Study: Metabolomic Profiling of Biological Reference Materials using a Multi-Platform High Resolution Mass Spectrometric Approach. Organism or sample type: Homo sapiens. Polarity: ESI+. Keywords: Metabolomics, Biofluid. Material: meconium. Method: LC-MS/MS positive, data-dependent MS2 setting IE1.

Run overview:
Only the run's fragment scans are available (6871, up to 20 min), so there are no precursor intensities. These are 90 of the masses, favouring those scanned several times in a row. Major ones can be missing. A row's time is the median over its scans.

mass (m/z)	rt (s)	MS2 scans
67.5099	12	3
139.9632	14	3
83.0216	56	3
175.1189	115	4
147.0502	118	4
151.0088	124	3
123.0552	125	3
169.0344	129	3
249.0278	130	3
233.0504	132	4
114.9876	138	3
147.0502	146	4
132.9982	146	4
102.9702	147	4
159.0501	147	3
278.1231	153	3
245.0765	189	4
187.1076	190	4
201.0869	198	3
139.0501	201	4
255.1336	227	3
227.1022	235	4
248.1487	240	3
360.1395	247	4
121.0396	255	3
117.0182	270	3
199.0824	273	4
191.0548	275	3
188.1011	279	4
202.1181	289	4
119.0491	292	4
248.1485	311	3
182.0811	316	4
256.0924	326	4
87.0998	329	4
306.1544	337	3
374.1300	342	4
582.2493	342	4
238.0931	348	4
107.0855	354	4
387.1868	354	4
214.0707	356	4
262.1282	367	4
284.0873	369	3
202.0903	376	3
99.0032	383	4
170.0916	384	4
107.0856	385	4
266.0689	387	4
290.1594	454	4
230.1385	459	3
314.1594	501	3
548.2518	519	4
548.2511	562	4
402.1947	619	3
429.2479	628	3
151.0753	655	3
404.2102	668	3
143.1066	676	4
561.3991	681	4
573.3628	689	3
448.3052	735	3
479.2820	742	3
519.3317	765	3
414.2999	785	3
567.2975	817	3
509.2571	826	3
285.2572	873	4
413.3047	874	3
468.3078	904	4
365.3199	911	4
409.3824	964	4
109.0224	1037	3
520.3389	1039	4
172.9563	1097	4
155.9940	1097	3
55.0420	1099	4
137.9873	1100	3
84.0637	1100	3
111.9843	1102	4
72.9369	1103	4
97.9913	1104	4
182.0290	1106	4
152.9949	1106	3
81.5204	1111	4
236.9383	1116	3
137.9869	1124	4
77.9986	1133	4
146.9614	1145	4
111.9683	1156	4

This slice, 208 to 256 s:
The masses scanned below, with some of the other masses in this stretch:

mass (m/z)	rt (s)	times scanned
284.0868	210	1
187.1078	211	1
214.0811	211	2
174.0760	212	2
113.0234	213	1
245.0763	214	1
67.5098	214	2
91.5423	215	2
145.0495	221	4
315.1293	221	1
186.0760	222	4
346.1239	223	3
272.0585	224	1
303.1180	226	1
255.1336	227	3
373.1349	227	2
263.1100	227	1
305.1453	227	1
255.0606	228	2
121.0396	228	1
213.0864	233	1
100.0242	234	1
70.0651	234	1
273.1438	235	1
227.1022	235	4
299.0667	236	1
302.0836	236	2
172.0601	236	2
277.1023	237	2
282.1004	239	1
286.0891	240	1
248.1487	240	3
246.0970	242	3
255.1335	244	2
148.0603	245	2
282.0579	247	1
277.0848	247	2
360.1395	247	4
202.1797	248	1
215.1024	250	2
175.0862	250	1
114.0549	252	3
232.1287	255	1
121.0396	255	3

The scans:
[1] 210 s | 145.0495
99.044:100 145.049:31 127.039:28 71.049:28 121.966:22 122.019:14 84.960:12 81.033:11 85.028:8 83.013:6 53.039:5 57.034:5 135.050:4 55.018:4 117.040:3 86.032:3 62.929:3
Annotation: The ion is C6H9O4+.
Peaks: m/z 53.039 C4H5+ loss of C2H4O4; m/z 57.034 C3H5O+ loss of C3H4O3; m/z 71.049 C4H7O+ loss of C2H2O3; m/z 81.033 C5H5O+ loss of CH2O2 + H2O; m/z 83.013 C4H3O2+ loss of C2H6O2; m/z 85.028 C4H5O2+ loss of C2H4O2; m/z 99.044 C5H7O2+ loss of CH2O2; m/z 127.039 C6H7O3+ loss of H2O; m/z 145.049 C6H9O4+ (precursor)

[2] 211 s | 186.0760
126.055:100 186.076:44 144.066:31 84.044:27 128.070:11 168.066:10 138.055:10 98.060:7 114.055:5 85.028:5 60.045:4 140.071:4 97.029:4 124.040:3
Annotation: The ion is C8H12NO4+.
Peaks: m/z 60.045 C2H6NO+; m/z 84.044 C4H6NO+; m/z 85.028 C4H5O2+; m/z 97.029 C5H5O2+ loss of C3H7NO2; m/z 98.060 C5H8NO+ loss of C3H4O3; m/z 114.055 C5H8NO2+ loss of C3H4O2; m/z 126.055 C6H8NO2+ loss of C2H4O2; m/z 128.070 C6H10NO2+ loss of C2H2O2; m/z 138.055 C7H8NO2+ loss of CH4O2; m/z 140.071 C7H10NO2+ loss of CH2O2; m/z 144.066 C6H10NO3+ loss of C2H2O; m/z 168.066 C8H10NO3+ loss of H2O; m/z 186.076 C8H12NO4+ (precursor)

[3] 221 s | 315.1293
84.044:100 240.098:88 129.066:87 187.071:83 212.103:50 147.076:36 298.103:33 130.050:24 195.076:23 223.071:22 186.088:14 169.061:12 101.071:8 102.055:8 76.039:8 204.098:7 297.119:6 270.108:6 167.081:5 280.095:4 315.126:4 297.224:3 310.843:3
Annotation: C12H19N4O6+; most likely C12H18N4O6 as [M+H]+. No structure assigned. Likely class: Polypeptides.
Peaks: m/z 76.039 C2H6NO2+; m/z 84.044 C4H6NO+; m/z 101.071 C4H9N2O+; m/z 102.055 C4H8NO2+; m/z 129.066 C5H9N2O2+; m/z 130.050 C5H8NO3+; m/z 147.076 C5H11N2O3+; m/z 167.081 C8H11N2O2+; m/z 169.061 C7H9N2O3+; m/z 186.088 C7H12N3O3+; m/z 187.071 C7H11N2O4+; m/z 195.076 C9H11N2O3+; m/z 204.098 C7H14N3O4+; m/z 212.103 C9H14N3O3+; m/z 223.071 C10H11N2O4+ loss of C2H8N2O2; m/z 240.098 C10H14N3O4+ loss of C2H5NO2; m/z 270.108 C11H16N3O5+ loss of CH3NO; m/z 297.119 C12H17N4O5+ loss of H2O; m/z 298.103 C12H16N3O6+ loss of NH3; m/z 315.126 C12H19N4O6+ (precursor)
Structure candidates, most likely first: NC(=O)CCC(NC(=O)C1CCC(=O)N1)C(=O)NCC(=O)O as [M+H]+ (in silico), p=0.09; Glu-Gln-Gly, NC(=O)CCC(NC(=O)C(N)CCC(=O)O)C(=O)NCC(=O)O as [M+H-H2O]+, p=0.07; other, p=0.84

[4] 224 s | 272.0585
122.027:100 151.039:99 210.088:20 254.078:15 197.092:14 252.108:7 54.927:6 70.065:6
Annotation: Tentative composition C11H14NO5S+.
Peaks: m/z 70.065 C4H8N+; m/z 122.027 C3H8NO2S+; m/z 151.039 C8H7O3+

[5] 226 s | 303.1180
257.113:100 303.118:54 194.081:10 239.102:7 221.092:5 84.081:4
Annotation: C12H19N2O7+; most likely C12H18N2O7 as [M+H]+. No structure assigned. Likely class: Carboxylic acids and derivatives.
Peaks: m/z 194.081 C10H12NO3+; m/z 221.092 C11H13N2O3+; m/z 239.102 C11H15N2O4+ loss of CH2O2 + H2O; m/z 257.113 C11H17N2O5+ loss of CH2O2; m/z 303.118 C12H19N2O7+ (precursor)
Structure candidates for C12H18N2O7 [M+H]+, most likely first: NC(CCCCN1C(=O)CC(O)(CC(=O)O)C1=O)C(=O)O, p=0.08; 6-amino-4-(2-amino-2-carboxyethyl)-5-oxonon-3-enedioic acid, NC(CC(=CCC(=O)O)C(=O)C(N)CCC(=O)O)C(=O)O, p=0.04; NC(CCCCNC(=O)CC(=CC(=O)O)C(=O)O)C(=O)O (in silico), p=0.04; NC(CCCCNC(=O)C(=CC(=O)O)CC(=O)O)C(=O)O (in silico), p=0.03; other, p=0.81

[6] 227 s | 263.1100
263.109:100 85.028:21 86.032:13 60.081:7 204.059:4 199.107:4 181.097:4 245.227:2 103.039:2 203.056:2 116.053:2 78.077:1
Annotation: By mass alone: 85.028 C4H5O2+, 60.081 C3H10N+. Often a marker: 85.028 (the acylcarnitine marker); isomers are possible.

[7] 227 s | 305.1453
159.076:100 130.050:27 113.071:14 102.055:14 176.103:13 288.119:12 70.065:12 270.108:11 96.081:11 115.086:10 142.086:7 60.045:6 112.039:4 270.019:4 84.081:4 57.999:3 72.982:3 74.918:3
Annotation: C11H21N4O6+; most likely C11H20N4O6 as [M+H]+. No structure assigned.
Peaks: m/z 60.045 C2H6NO+; m/z 70.065 C4H8N+; m/z 96.081 C6H10N+; m/z 102.055 C4H8NO2+; m/z 112.039 C5H6NO2+; m/z 113.071 C5H9N2O+; m/z 115.086 C5H11N2O+; m/z 130.050 C5H8NO3+; m/z 142.086 C7H12NO2+; m/z 159.076 C6H11N2O3+; m/z 176.103 C6H14N3O3+; m/z 270.108 C11H16N3O5+ loss of H2O + NH3; m/z 288.119 C11H18N3O6+ loss of NH3
Structure candidates for C11H20N4O6 [M+H]+, most likely first: CC(=O)NC(CO)C(=O)NC(CCCNC(N)=O)C(=O)O (in silico), p=0.15; gamma-glutamylcitrulline, NC(=O)NCCCC(NC(=O)CCC(N)C(=O)O)C(=O)O, p=0.07; other, p=0.78

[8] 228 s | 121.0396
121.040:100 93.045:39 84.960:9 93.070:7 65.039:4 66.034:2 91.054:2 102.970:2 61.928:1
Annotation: The ion is C6H5N2O+.
Peaks: m/z 65.039 C5H5+ loss of CN2O; m/z 66.034 C4H4N+ loss of C2HNO; m/z 93.045 C5H5N2+ loss of CO; m/z 121.040 C6H5N2O+ (precursor)

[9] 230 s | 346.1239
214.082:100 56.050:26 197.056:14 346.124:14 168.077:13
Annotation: [M+H]+ of C13H19N3O8; best candidate, uncertain: 3-(3-amino-3-carboxypropyl)uridine, NC(CCn1c(=O)ccn(C2OC(CO)C(O)C2O)c1=O)C(=O)O.
Peaks: m/z 56.050 C3H6N+; m/z 168.077 C7H10N3O2+; m/z 197.056 C8H9N2O4+; m/z 214.082 C8H12N3O4+; m/z 346.124 C13H20N3O8+ (precursor)
Structure candidates for C13H19N3O8 [M+H]+, most likely first: 3-(3-amino-3-carboxypropyl)uridine, NC(CCn1c(=O)ccn(C2OC(CO)C(O)C2O)c1=O)C(=O)O, p=0.66; other, p=0.34

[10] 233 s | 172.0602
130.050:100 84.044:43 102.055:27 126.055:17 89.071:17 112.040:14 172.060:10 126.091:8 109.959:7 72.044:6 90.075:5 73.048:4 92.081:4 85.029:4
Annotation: The ion is C7H10NO4+. Likely class: Carboxylic acids and derivatives.
Peaks: m/z 72.044 C3H6NO+; m/z 84.044 C4H6NO+ loss of C3H4O3; m/z 102.055 C4H8NO2+ loss of C3H2O2; m/z 112.040 C5H6NO2+ loss of C2H4O2; m/z 126.055 C6H8NO2+ loss of CH2O2; m/z 130.050 C5H8NO3+ loss of C2H2O; m/z 172.060 C7H10NO4+ (precursor)

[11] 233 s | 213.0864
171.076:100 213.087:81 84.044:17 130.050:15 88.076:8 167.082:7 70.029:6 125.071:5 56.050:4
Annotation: The ion is C9H13N2O4+.
Peaks: m/z 70.029 C3H4NO+; m/z 84.044 C4H6NO+; m/z 88.076 C4H10NO+; m/z 125.071 C6H9N2O+ loss of C3H4O3; m/z 130.050 C5H8NO3+ loss of C4H5NO; m/z 167.082 C8H11N2O2+ loss of CH2O2; m/z 171.076 C7H11N2O3+ loss of C2H2O; m/z 213.087 C9H13N2O4+ (precursor)

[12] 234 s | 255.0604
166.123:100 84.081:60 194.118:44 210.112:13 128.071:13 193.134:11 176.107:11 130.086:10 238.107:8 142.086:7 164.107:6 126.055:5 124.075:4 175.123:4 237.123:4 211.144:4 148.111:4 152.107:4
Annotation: By mass alone: 130.086 C6H12NO2+, 128.071 C6H10NO2+.

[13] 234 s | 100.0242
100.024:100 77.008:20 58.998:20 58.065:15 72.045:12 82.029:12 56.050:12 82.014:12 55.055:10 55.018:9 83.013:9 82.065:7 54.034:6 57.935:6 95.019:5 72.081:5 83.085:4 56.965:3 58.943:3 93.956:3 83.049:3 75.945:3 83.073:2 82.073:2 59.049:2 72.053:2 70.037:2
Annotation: Mass differences fit H2O to 82.014.

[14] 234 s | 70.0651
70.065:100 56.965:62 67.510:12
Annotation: Tentative composition C4H8N+.

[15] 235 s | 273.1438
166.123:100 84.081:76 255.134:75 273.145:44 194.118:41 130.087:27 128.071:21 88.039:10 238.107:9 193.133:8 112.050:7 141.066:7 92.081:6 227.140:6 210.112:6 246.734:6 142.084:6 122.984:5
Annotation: C12H21N2O5+; most likely C12H20N2O5 as [M+H]+. No structure assigned. Likely class: Carboxylic acids and derivatives.
Peaks: m/z 84.081 C5H10N+; m/z 88.039 C3H6NO2+; m/z 128.071 C6H10NO2+; m/z 130.087 C6H12NO2+; m/z 141.066 C6H9N2O2+; m/z 166.123 C10H16NO+; m/z 193.133 C11H17N2O+ loss of CH4O4; m/z 194.118 C11H16NO2+ loss of CH5NO3; m/z 210.112 C11H16NO3+ loss of CH5NO2; m/z 238.107 C12H16NO4+ loss of H2O + NH3; m/z 255.134 C12H19N2O4+ loss of H2O; m/z 273.145 C12H21N2O5+ (precursor)
Structure candidates for C12H20N2O5 [M+H]+, most likely first: NC(CCCCNC(=O)CC=CCC(=O)O)C(=O)O (in silico), p=0.07; CC1=C(O)C(=O)C(C)(O)N1CCCCC(N)C(=O)O, p=0.06; 2-amino-6-(2-prop-2-ynoxyethoxycarbonylamino)hexanoic acid, C#CCOCCOC(=O)NCCCCC(N)C(=O)O, p=0.04; NCCCCC(NC(=O)CC=CCC(=O)O)C(=O)O (in silico), p=0.04; other, p=0.79

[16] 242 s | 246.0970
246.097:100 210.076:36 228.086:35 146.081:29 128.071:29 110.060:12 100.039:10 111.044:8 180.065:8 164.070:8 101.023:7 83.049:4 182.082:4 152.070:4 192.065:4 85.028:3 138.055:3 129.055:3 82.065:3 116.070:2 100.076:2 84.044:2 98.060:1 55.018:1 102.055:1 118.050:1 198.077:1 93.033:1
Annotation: The ion is C10H16NO6+.
Peaks: m/z 55.018 C3H3O+; m/z 82.065 C5H8N+; m/z 83.049 C5H7O+; m/z 84.044 C4H6NO+; m/z 85.028 C4H5O2+; m/z 98.060 C5H8NO+; m/z 100.039 C4H6NO2+; m/z 100.076 C5H10NO+; m/z 101.023 C4H5O3+; m/z 102.055 C4H8NO2+; m/z 110.060 C6H8NO+; m/z 111.044 C6H7O2+; m/z 116.070 C5H10NO2+; m/z 128.071 C6H10NO2+; m/z 129.055 C6H9O3+; m/z 138.055 C7H8NO2+; m/z 146.081 C6H12NO3+; m/z 152.070 C8H10NO2+ loss of C2H6O4; m/z 164.070 C9H10NO2+; m/z 180.065 C9H10NO3+; m/z 182.082 C9H12NO3+ loss of CH2O2 + H2O; m/z 192.065 C10H10NO3+ loss of 3 H2O; m/z 210.076 C10H12NO4+ loss of 2 H2O; m/z 228.086 C10H14NO5+ loss of H2O; m/z 246.097 C10H16NO6+ (precursor)

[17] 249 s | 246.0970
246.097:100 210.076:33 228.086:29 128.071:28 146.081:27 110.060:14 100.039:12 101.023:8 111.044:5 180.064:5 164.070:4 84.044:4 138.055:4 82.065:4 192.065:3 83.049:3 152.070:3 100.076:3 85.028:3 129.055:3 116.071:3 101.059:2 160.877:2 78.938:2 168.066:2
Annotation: The ion is C10H16NO6+.
Peaks: m/z 82.065 C5H8N+; m/z 83.049 C5H7O+; m/z 84.044 C4H6NO+; m/z 85.028 C4H5O2+; m/z 100.039 C4H6NO2+; m/z 100.076 C5H10NO+; m/z 101.023 C4H5O3+; m/z 101.059 C5H9O2+; m/z 110.060 C6H8NO+; m/z 111.044 C6H7O2+; m/z 116.071 C5H10NO2+; m/z 128.071 C6H10NO2+; m/z 129.055 C6H9O3+; m/z 138.055 C7H8NO2+; m/z 146.081 C6H12NO3+; m/z 152.070 C8H10NO2+ loss of C2H6O4; m/z 164.070 C9H10NO2+; m/z 168.066 C8H10NO3+ loss of C2H6O3; m/z 192.065 C10H10NO3+ loss of 3 H2O; m/z 210.076 C10H12NO4+ loss of 2 H2O; m/z 228.086 C10H14NO5+ loss of H2O; m/z 246.097 C10H16NO6+ (precursor)

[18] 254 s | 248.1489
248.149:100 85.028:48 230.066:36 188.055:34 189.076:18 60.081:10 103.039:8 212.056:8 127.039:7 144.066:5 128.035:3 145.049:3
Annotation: Lipid: CAR 4:0;O (C11H21NO5, [M+H]+).
Peaks: m/z 60.081 C3H10N+; m/z 85.028 C4H5O2+; m/z 103.039 C4H7O3+; m/z 127.039 C6H7O3+; m/z 128.035 C5H6NO3+; m/z 144.066 C6H10NO3+; m/z 145.049 C6H9O4+; m/z 189.076 C8H13O5+ loss of C3H9N; m/z 248.149 C11H22NO5+ (precursor)

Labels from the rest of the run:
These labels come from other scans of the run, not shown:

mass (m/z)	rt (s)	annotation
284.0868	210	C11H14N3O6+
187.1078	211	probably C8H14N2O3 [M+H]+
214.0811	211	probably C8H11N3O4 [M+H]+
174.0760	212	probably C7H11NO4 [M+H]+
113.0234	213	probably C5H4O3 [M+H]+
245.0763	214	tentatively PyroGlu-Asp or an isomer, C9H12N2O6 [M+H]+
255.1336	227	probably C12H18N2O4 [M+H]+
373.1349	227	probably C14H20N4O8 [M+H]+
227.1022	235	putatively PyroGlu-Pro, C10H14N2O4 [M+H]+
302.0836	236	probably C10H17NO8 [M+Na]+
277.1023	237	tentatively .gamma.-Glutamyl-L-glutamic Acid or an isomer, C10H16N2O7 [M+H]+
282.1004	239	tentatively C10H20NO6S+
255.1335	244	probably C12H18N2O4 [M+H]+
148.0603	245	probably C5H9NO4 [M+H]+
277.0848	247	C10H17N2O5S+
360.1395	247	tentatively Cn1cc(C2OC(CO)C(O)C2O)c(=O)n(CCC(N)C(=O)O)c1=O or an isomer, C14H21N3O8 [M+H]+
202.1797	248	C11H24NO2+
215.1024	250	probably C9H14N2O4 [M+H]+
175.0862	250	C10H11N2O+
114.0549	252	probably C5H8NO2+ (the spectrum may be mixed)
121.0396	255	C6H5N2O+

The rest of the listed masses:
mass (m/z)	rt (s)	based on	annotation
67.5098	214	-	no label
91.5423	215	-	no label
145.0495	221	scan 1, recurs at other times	C6H9O4+ (perhaps background, or a peak's tail)
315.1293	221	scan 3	probably C12H18N4O6 [M+H]+
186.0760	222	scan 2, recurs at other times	C8H12NO4+ (perhaps background, or a peak's tail)
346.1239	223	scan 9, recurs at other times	tentatively 3-(3-amino-3-carboxypropyl)uridine, C13H19N3O8 [M+H]+ (perhaps background, or a peak's tail)
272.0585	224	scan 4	tentatively C11H14NO5S+
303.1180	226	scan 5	probably C12H18N2O7 [M+H]+
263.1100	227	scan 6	no label
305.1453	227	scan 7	probably C11H20N4O6 [M+H]+
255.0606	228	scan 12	no label
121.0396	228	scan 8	C6H5N2O+
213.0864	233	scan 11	C9H13N2O4+
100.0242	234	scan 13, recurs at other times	no label (perhaps background, or a peak's tail)
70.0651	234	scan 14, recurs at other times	tentatively C4H8N+ (perhaps background, or a peak's tail)
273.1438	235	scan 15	probably C12H20N2O5 [M+H]+
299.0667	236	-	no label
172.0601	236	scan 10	C7H10NO4+
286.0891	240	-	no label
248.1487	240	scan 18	CAR 4:0;O, C11H21NO5 [M+H]+
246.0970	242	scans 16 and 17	C10H16NO6+
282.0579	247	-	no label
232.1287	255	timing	probably [M+NH4]+ of the molecule that gives 215.1024 (C9H14N2O4)

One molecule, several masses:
- At 250 s, 2 masses probably come from one molecule, C9H14N2O4: 215.1024 [M+H]+ and 232.1287 [M+NH4]+.